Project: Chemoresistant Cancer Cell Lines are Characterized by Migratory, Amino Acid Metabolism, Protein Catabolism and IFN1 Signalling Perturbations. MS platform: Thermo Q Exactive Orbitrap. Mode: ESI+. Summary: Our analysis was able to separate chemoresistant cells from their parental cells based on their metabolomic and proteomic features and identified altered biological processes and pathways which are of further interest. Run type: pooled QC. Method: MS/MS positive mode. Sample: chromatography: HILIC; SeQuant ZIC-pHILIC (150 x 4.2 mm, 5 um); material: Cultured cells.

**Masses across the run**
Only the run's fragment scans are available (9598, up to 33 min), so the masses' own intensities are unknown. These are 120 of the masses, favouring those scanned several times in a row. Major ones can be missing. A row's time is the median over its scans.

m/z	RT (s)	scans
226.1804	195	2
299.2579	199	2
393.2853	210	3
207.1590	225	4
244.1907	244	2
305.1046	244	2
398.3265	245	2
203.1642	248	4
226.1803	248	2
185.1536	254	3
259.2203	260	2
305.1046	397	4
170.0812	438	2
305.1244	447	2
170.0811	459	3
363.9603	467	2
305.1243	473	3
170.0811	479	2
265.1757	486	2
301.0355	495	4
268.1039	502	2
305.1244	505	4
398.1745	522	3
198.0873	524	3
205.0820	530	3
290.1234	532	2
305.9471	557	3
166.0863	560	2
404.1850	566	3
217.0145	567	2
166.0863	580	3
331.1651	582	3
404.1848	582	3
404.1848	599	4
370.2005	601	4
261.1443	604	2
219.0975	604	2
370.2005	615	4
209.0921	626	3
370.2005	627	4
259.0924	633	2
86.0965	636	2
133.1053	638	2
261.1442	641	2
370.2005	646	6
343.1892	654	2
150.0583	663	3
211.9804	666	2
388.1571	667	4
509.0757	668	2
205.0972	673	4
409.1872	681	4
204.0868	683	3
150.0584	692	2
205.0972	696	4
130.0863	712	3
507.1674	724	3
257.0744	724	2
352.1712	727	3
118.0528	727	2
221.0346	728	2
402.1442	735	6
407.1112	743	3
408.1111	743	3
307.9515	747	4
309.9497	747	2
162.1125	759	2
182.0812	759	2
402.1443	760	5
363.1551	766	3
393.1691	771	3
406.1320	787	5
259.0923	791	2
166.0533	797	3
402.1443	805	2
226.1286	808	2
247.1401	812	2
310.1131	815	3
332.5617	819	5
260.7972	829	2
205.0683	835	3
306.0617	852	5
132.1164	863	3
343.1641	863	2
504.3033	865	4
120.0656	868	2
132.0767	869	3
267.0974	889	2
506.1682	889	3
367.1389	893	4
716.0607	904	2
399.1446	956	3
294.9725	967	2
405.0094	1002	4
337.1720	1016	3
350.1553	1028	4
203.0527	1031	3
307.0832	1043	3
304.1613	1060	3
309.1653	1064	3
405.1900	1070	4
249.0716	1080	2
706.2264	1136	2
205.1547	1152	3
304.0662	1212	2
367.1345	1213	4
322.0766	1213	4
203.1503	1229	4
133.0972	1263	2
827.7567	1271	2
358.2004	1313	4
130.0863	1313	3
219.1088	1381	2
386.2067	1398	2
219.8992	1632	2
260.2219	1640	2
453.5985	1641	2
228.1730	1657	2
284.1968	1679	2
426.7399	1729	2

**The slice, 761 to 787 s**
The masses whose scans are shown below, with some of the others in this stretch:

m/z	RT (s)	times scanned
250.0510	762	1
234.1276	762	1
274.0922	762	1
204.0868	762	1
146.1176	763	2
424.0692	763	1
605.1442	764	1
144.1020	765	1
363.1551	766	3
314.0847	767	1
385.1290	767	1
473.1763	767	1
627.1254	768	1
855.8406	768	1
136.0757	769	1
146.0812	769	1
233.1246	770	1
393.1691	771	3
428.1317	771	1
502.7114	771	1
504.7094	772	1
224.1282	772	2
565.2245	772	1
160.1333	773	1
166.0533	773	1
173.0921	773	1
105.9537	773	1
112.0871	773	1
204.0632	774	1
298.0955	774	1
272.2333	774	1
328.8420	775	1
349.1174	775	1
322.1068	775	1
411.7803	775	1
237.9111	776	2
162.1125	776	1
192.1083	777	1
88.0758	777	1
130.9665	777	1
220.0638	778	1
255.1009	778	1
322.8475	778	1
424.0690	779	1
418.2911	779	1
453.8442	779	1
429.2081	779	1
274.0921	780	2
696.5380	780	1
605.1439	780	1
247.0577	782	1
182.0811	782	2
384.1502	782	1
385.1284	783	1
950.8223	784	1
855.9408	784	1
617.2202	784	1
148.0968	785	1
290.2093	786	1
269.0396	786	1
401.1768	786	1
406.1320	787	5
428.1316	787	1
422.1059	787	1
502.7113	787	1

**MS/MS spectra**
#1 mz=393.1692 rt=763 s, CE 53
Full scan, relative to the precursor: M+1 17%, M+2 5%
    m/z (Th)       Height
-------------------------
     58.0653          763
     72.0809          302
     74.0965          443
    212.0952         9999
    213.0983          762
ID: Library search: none. Tentative formulas, best first: C16H29N2O7S+, score 0.50. Fragments with one fitting formula: 58.0653 C3H8N+.

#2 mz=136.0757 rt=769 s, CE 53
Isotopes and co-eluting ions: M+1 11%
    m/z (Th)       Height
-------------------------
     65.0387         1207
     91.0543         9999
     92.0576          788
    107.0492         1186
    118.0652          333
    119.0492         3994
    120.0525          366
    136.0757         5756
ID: Composition C8H10NO+; not identified further. (p = 1.00).
Peak assignments:
  65.0387 C5H5+
  91.0543 C7H7+
  107.0492 C7H7O+
  119.0492 C8H7O+
  136.0757 C8H10NO+ (precursor)

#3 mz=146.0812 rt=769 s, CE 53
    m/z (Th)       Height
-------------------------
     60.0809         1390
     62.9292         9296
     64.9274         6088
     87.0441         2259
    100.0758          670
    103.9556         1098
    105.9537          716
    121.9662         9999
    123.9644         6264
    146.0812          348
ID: Best ion formula, uncertain: C6H12NO3+. The call may need more than this one scan. Much of the strong signal is not assigned to this ion. The spectrum may be mixed.

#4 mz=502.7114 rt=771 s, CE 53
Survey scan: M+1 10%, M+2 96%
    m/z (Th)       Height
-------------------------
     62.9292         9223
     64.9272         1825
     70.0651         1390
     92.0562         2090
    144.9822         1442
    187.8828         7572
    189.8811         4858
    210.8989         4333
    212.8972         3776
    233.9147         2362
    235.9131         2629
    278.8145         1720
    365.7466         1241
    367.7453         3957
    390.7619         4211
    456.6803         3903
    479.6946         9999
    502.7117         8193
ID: Reads as inorganic or metal-containing ion. (p = 0.80)

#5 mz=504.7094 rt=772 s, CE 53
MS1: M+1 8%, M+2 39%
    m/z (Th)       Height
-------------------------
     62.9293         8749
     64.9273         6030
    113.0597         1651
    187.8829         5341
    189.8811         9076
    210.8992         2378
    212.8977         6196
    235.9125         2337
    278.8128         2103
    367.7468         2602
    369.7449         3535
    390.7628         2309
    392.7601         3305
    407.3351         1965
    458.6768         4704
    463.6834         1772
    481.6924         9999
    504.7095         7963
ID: Reads as inorganic or metal-containing ion. (p = 0.80)

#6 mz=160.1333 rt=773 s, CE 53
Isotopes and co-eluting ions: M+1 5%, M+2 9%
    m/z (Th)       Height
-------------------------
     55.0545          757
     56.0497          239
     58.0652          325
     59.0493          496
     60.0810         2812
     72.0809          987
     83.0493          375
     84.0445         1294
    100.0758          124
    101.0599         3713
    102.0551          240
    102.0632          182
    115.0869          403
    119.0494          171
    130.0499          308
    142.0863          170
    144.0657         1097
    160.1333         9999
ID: Composition C8H18NO2+; not identified further. (p = 1.00).
Peak assignments:
  55.0545 C4H7+
  56.0497 C3H6N+
  58.0652 C3H8N+
  59.0493 C3H7O+
  60.0810 C3H10N+
  72.0809 C4H10N+
  83.0493 C5H7O+
  84.0445 C4H6NO+
  101.0599 C5H9O2+
  102.0551 C4H8NO2+
  160.1333 C8H18NO2+ (precursor)

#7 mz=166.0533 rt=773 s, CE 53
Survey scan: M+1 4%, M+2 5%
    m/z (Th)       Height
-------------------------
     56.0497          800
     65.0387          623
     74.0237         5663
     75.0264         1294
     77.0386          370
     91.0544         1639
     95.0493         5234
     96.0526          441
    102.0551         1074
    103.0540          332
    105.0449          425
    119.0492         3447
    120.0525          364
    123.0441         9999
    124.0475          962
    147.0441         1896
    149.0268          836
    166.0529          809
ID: [M+H]+ of C5H11NO3S, probably Methionine sulfoxide, C[S+]([O-])CCC(N)C(=O)O. Much of the strong signal is not assigned to this ion.

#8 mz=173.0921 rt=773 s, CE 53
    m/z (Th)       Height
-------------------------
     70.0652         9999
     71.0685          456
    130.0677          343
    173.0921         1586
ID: Ion C7H13N2O3+, likely [M+H]+ of C7H12N2O3; structure open. (p = 0.93). Class: Carboxylic acids and derivatives.
Peak assignments:
  70.0652 C4H8N+
  173.0921 C7H13N2O3+ (precursor)
Possible structures for C7H12N2O3 [M+H]+ (probability):
  Glycyl-L-proline, NCC(=O)N1CCCC1C(=O)O, p=29%
  H-pro-gly-oh, O=C(O)CNC(=O)C1CCCN1, p=5%
  none of these, p=66%

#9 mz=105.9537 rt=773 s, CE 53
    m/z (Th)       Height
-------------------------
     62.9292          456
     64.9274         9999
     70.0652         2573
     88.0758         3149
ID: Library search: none. Formula: undetermined.

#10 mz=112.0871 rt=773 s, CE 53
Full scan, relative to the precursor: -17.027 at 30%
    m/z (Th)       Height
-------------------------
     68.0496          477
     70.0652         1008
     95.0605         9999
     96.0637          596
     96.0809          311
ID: Ion C5H10N3+, likely [M+H]+ of C5H9N3; structure open. (p = 0.99).
Peak assignments:
  68.0496 C4H6N+
  70.0652 C4H8N+
  95.0605 C5H7N2+
Possible structures for C5H9N3 [M+H]+ (probability):
  Histamine, NCCc1c[nH]cn1, p=41%
  none of these, p=59%

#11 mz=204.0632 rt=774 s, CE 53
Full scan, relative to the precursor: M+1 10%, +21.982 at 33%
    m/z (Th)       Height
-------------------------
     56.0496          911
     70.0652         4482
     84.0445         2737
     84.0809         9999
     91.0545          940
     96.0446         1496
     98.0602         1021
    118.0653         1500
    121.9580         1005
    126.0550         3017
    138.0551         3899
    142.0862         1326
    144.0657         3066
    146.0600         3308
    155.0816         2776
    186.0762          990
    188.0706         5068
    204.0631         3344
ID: Composition C9H11NNaO3+; not identified further. This ion alone may not settle the call. (p = 0.96).
Peak assignments:
  56.0496 C3H6N+
  70.0652 C4H8N+
  84.0445 C4H6NO+
  84.0809 C5H10N+
  91.0545 C7H7+
  96.0446 C5H6NO+
  98.0602 C5H8NO+
  118.0653 C8H8N+
  126.0550 C6H8NO2+
  138.0551 C7H8NO2+
  144.0657 C6H10NO3+
  146.0600 C9H8NO+
  204.0631 C9H11NNaO3+ (precursor)

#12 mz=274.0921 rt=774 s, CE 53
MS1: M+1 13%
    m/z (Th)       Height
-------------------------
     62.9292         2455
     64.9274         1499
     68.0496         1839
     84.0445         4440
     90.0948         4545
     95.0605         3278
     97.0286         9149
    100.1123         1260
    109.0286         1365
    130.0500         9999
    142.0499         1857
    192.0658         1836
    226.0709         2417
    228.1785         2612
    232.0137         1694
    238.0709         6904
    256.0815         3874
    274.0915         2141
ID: Composition C11H16NO7+; not identified further. (p = 0.99).
Peak assignments:
  68.0496 C4H6N+
  84.0445 C4H6NO+
  97.0286 C5H5O2+
  109.0286 C6H5O2+
  130.0500 C5H8NO3+
  142.0499 C6H8NO3+
  192.0658 C10H10NO3+
  226.0709 C10H12NO5+
  238.0709 C11H12NO5+
  256.0815 C11H14NO6+
  274.0915 C11H16NO7+ (precursor)
Possible structures for C11H17NO8 [M+H-H2O]+ (probability):
  N-Fructosyl pyroglutamate, O=C(O)C1CCC(=O)N1CC1(O)OC(CO)C(O)C1O, p=12%
  O=C(O)C1CCC(=O)N1CC1(O)OCC(O)C(O)C1O, p=7%
  O=C(CN1C(=O)CCC1C(=O)O)C(O)C(O)C(O)CO, p=4%
  none of these, p=77%

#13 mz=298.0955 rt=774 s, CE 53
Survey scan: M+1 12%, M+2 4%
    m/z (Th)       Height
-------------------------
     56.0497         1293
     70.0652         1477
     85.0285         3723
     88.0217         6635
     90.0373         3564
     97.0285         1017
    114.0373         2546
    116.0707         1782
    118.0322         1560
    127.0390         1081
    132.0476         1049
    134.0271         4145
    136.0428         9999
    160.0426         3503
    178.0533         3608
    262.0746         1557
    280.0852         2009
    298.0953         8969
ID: Ion C10H20NO7S+, likely [M+H]+ of C10H19NO7S; structure open. (p = 0.99).
Peak assignments:
  56.0497 C3H6N+
  70.0652 C4H8N+
  85.0285 C4H5O2+
  88.0217 C3H6NS+
  90.0373 C3H8NS+
  97.0285 C5H5O2+
  114.0373 C5H8NS+
  116.0707 C5H10NO2+
  118.0322 C4H8NOS+
  127.0390 C6H7O3+
  132.0476 C5H10NOS+
  134.0271 C4H8NO2S+
  136.0428 C4H10NO2S+
  160.0426 C6H10NO2S+
  178.0533 C6H12NO3S+
  262.0746 C10H16NO5S+
  280.0852 C10H18NO6S+
  298.0953 C10H20NO7S+ (precursor)
Possible structures for C10H19NO7S [M+H]+ (probability):
  NC(CCSC1OC(CO)C(O)C(O)C1O)C(=O)O (in silico), p=8%
  O=C(O)C(CCS)NC1OC(CO)C(O)C(O)C1O (in silico), p=7%
  none of these, p=85%

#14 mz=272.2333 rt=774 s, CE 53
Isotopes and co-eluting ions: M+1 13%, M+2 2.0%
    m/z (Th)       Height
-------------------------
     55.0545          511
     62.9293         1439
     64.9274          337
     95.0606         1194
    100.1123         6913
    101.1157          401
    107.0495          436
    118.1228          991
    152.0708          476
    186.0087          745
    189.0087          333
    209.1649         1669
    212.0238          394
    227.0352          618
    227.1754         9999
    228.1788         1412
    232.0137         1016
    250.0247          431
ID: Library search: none. Tentative formulas, best first: C14H30N3O2+, score 0.64. Top candidate: [M+H]+ of C14H29N3O2. Under C14H30N3O2+: assigned product ions: 227.1754 C12H23N2O2+, 209.1649 C12H21N2O+, 118.1228 C6H16NO+, 107.0495 C7H7O+, 100.1123 C6H14N+, 95.0606 C5H7N2+, 55.0545 C4H7+. Precursor loses C2H7N to 227.1754.

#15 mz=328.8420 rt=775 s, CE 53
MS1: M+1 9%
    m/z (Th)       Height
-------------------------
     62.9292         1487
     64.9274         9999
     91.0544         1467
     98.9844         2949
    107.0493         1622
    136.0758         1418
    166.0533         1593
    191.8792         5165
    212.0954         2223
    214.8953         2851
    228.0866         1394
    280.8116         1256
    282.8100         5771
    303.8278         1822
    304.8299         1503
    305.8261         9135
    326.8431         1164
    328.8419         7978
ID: Reads as inorganic or metal-containing ion. (p = 0.80)

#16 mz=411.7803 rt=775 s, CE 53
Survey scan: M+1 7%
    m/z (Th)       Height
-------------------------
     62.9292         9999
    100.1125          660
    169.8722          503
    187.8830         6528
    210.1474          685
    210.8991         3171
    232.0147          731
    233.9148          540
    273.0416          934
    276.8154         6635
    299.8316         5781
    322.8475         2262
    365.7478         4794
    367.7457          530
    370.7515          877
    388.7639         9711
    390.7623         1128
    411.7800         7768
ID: Reads as inorganic or metal-containing ion. (p = 0.80)

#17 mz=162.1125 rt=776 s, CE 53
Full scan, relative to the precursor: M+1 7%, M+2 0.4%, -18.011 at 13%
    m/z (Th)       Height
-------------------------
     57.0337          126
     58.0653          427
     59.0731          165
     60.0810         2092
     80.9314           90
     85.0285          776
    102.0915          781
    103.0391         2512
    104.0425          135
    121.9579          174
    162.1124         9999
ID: Composition C7H16NO3+; not identified further. (p = 1.00).
Peak assignments:
  57.0337 C3H5O+
  58.0653 C3H8N+
  60.0810 C3H10N+
  85.0285 C4H5O2+
  102.0915 C5H12NO+
  103.0391 C4H7O3+
  162.1124 C7H16NO3+ (precursor)

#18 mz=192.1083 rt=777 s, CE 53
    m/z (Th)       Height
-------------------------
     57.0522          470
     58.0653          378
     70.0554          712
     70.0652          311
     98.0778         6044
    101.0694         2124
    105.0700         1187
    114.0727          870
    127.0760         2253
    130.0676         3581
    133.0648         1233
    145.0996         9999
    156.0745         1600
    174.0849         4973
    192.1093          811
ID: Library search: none. Formula: undetermined.

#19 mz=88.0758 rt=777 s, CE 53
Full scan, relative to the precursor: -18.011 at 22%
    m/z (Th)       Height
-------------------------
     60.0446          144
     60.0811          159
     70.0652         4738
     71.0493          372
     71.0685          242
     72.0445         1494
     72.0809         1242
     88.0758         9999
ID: Composition C4H10NO+; not identified further. (p = 0.96).
Peak assignments:
  70.0652 C4H8N+
  71.0493 C4H7O+
  72.0445 C3H6NO+
  88.0758 C4H10NO+ (precursor)

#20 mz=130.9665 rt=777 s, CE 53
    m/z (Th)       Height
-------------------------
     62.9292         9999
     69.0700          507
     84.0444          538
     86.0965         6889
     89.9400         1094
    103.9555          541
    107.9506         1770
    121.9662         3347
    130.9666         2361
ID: Probably not a sample metabolite as such: copper adduct ion, CuC3H4N2+. (p = 0.96)

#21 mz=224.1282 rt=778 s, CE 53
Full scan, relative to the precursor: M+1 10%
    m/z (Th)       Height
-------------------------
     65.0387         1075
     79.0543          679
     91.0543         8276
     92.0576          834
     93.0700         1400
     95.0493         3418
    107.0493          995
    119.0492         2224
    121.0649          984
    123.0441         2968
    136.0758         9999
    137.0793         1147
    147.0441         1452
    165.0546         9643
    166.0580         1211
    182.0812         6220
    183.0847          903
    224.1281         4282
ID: Composition C12H18NO3+; not identified further. (p = 1.00).
Peak assignments:
  65.0387 C5H5+
  79.0543 C6H7+
  91.0543 C7H7+
  93.0700 C7H9+
  95.0493 C6H7O+
  107.0493 C7H7O+
  119.0492 C8H7O+
  121.0649 C8H9O+
  123.0441 C7H7O2+
  136.0758 C8H10NO+
  147.0441 C9H7O2+
  165.0546 C9H9O3+
  182.0812 C9H12NO3+
  224.1281 C12H18NO3+ (precursor)

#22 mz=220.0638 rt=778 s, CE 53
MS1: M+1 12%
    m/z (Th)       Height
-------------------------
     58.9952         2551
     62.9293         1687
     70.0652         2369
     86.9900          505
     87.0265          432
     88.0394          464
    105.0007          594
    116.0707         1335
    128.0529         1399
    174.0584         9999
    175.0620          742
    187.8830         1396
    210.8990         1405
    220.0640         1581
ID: Ion C8H14NO4S+, likely [M+H]+ of C8H13NO4S; structure open. (p = 0.79).
Peak assignments:
  58.9952 C2H3S+
  70.0652 C4H8N+
  86.9900 C3H3OS+
  87.0265 C4H7S+
  88.0394 C3H6NO2+
  105.0007 C3H5O2S+
  116.0707 C5H10NO2+
  128.0529 C6H10NS+
  174.0584 C7H12NO2S+
  220.0640 C8H14NO4S+ (precursor)

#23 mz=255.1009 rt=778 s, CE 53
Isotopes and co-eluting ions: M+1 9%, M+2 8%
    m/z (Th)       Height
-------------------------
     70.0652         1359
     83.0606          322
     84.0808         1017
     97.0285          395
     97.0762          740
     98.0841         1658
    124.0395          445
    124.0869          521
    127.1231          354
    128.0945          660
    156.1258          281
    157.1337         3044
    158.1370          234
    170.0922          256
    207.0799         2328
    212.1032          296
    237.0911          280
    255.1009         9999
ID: Ion C8H19N2O5S+; neutral C8H18N2O5S, RDBE 1; structure open.
Peak assignments:
  70.0652 C4H8N+
  83.0606 C4H7N2+
  84.0808 C5H10N+
  97.0285 C5H5O2+
  97.0762 C5H9N2+
  124.0395 C6H6NO2+
  127.1231 C7H15N2+
  157.1337 C8H17N2O+
  207.0799 C7H15N2O3S+
  237.0911 C8H17N2O4S+
  255.1009 C8H19N2O5S+ (precursor)

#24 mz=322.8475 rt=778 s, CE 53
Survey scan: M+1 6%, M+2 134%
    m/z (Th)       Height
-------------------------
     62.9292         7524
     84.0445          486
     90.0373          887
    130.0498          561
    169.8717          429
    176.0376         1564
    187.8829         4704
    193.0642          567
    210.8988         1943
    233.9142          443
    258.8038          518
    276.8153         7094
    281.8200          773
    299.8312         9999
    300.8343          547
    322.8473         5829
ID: Reads as inorganic or metal-containing ion. (p = 0.80)

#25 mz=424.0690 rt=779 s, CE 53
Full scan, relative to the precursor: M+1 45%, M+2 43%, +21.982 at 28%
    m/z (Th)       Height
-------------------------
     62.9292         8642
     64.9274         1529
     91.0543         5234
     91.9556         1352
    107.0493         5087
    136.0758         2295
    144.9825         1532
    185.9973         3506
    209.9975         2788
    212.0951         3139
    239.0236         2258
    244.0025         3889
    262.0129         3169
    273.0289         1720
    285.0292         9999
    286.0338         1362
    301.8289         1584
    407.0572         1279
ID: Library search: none. Formula: undetermined. Fragments with one fitting formula: 136.0758 C8H10NO+, 107.0493 C7H7O+, 91.0543 C7H7+. Commonly read as 136.0758 (tyrosine immonium), 91.0543 (benzyl or tropylium), though other structures fit.

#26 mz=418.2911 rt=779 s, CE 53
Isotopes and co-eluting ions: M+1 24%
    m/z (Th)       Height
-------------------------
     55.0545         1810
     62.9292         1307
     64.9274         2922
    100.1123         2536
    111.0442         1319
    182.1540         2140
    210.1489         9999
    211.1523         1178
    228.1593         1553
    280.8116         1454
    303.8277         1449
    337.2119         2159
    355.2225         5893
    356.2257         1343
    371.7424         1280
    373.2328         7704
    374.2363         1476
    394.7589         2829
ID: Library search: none. Tentative formulas, best first: C20H40N3O6+, score 0.65. Top candidate: [M+H]+ of C20H39N3O6. Under C20H40N3O6+: assigned product ions: 373.2328 C18H33N2O6+, 355.2225 C18H31N2O5+, 337.2119 C18H29N2O4+, 228.1593 C12H22NO3+, 210.1489 C12H20NO2+, 182.1540 C11H20NO+, 111.0442 C6H7O2+, 100.1123 C6H14N+, 55.0545 C4H7+. Precursor loses C2H7N to 373.2328.

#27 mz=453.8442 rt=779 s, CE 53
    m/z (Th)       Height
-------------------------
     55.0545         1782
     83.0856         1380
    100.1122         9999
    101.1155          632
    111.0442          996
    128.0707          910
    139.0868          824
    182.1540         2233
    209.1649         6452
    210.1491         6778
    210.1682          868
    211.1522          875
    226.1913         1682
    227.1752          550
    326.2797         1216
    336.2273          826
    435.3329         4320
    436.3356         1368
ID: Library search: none. Formula: undetermined. Fragments with one fitting formula: 139.0868 C7H11N2O+, 128.0707 C6H10NO2+, 111.0442 C6H7O2+, 100.1122 C6H14N+, 83.0856 C6H11+, 55.0545 C4H7+. The spectrum may be mixed.

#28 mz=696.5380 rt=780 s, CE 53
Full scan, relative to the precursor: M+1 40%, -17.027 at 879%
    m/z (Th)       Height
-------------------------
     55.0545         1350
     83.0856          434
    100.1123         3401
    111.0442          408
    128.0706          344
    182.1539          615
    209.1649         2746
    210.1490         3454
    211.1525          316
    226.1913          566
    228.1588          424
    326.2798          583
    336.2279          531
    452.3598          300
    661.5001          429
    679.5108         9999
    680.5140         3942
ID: [M+NH4]+ of C36H66N6O6; a weak lead is O=C1CCCCC(=O)NCCCCCCNC(=O)CCCCC(=O)NCCCCCCNC(=O)CCCCC(=O)NCCCCCCN1 or something close to it. (p = 0.51).
Peak assignments:
  55.0545 C4H7+
  83.0856 C6H11+
  100.1123 C6H14N+
  111.0442 C6H7O2+
  182.1539 C11H20NO+
  209.1649 C12H21N2O+
  210.1490 C12H20NO2+
  226.1913 C12H24N3O+
  228.1588 C12H22NO3+
  326.2798 C18H36N3O2+
  336.2279 C18H30N3O3+
  661.5001 C36H65N6O5+
  679.5108 C36H67N6O6+
Possible structures for C36H66N6O6 [M+NH4]+ (probability):
  O=C1CCCCC(=O)NCCCCCCNC(=O)CCCCC(=O)NCCCCCCNC(=O)CCCCC(=O)NCCCCCCN1, p=36%
  none of these, p=64%

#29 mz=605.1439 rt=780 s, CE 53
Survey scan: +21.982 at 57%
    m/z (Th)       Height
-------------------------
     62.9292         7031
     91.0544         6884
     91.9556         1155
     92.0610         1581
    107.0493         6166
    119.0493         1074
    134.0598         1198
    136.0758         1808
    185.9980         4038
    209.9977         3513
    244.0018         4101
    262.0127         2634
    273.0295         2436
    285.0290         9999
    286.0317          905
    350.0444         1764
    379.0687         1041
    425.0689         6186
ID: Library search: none. Formula: undetermined. Fragments with one fitting formula: 136.0758 C8H10NO+, 134.0598 C8H8NO+, 107.0493 C7H7O+, 91.0544 C7H7+. Commonly read as 136.0758 (tyrosine immonium), 91.0544 (benzyl or tropylium), though other structures fit.

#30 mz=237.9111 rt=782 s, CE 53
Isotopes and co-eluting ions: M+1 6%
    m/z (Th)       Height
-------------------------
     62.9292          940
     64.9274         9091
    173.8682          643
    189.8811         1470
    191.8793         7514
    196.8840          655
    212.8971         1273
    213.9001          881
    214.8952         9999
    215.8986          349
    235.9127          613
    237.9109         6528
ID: Reads as inorganic or metal-containing ion. (p = 0.80)

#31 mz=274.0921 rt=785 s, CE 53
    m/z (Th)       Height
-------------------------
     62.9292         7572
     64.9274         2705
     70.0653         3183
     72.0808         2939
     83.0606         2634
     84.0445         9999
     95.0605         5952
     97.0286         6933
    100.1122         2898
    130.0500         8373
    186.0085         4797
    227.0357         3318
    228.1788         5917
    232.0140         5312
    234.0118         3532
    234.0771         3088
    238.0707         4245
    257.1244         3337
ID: Best ion formula, uncertain: C11H16NO7+. Much of the strong signal is not assigned to this ion. The spectrum may be mixed.

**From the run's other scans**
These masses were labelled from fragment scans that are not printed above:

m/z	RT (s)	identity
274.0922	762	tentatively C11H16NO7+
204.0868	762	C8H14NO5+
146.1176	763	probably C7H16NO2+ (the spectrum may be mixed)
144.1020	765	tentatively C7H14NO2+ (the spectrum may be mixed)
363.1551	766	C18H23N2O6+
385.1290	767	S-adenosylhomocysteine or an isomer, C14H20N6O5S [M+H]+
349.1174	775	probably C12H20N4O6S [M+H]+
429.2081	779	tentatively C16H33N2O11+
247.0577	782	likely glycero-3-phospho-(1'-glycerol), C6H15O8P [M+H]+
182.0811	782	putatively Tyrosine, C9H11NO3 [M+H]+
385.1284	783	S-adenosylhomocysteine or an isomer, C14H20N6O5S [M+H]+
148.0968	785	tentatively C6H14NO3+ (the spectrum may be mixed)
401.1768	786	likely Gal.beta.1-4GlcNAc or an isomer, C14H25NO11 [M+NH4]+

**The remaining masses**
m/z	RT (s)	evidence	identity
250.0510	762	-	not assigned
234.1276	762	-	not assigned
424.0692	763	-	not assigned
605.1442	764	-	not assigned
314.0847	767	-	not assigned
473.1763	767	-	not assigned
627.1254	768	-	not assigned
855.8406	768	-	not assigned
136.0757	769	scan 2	C8H10NO+
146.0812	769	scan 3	tentatively C6H12NO3+ (the spectrum may be mixed)
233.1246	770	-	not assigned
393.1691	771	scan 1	not assigned
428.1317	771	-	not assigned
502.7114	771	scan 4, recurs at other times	probably an inorganic or metal-containing ion (perhaps background, or a peak's tail)
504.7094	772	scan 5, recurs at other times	probably an inorganic or metal-containing ion (perhaps background, or a peak's tail)
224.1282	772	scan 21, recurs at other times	C12H18NO3+ (perhaps background, or a peak's tail)
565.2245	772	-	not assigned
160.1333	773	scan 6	C8H18NO2+
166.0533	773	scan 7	likely Methionine sulfoxide, C5H11NO3S [M+H]+ (the spectrum may be mixed)
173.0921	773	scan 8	probably C7H12N2O3 [M+H]+
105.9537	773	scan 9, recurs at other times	not assigned (perhaps background, or a peak's tail)
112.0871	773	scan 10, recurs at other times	probably C5H9N3 [M+H]+ (perhaps background, or a peak's tail)
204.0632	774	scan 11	probably C9H11NNaO3+
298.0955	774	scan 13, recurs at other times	probably C10H19NO7S [M+H]+ (perhaps background, or a peak's tail)
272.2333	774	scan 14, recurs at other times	not assigned (perhaps background, or a peak's tail)
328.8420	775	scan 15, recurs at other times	probably an inorganic or metal-containing ion (perhaps background, or a peak's tail)
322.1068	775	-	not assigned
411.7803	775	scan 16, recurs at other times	probably an inorganic or metal-containing ion (perhaps background, or a peak's tail)
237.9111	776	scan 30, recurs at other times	probably an inorganic or metal-containing ion (perhaps background, or a peak's tail)
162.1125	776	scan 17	C7H16NO3+
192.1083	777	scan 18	not assigned
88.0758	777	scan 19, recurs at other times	C4H10NO+ (perhaps background, or a peak's tail)
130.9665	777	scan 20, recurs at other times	probably a copper adduct ion (perhaps background, or a peak's tail)
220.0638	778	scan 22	probably C8H13NO4S [M+H]+
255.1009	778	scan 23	C8H19N2O5S+
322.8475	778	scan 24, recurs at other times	probably an inorganic or metal-containing ion (perhaps background, or a peak's tail)
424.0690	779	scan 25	not assigned
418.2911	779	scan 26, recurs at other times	not assigned (perhaps background, or a peak's tail)
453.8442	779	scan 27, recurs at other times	not assigned (perhaps background, or a peak's tail)
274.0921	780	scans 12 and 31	C11H16NO7+
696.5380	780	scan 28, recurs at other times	tentatively O=C1CCCCC(=O)NCCCCCCNC(=O)CCCCC(=O)NCCCCCCNC(=O)CCCCC(=O)NCCCCCCN1 or an isomer, C36H66N6O6 [M+NH4]+, usually a lab contaminant (perhaps background, or a peak's tail)
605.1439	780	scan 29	not assigned
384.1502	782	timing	probably [M+H]+ of the molecule that gives 401.1768 (likely Gal.beta.1-4GlcNAc or an isomer)
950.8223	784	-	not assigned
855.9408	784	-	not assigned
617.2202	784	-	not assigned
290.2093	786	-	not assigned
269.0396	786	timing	probably [M+Na]+ of the molecule that gives 247.0577 (likely glycero-3-phospho-(1'-glycerol))
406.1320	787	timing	probably [M+Na]+ of the molecule that gives 401.1768 (likely Gal.beta.1-4GlcNAc or an isomer)
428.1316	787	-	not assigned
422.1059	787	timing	probably [M+K]+ of the molecule that gives 401.1768 (likely Gal.beta.1-4GlcNAc or an isomer)
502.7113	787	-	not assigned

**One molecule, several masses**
- At 782 s, 2 masses probably come from one molecule, likely glycero-3-phospho-(1'-glycerol) (C6H15O8P): 247.0577 [M+H]+ and 269.0396 [M+Na]+.
- At 786 s, 4 masses probably come from one molecule, likely Gal.beta.1-4GlcNAc or an isomer (C14H25NO11): 401.1768 [M+NH4]+, 384.1502 [M+H]+, 406.1320 [M+Na]+ and 422.1059 [M+K]+.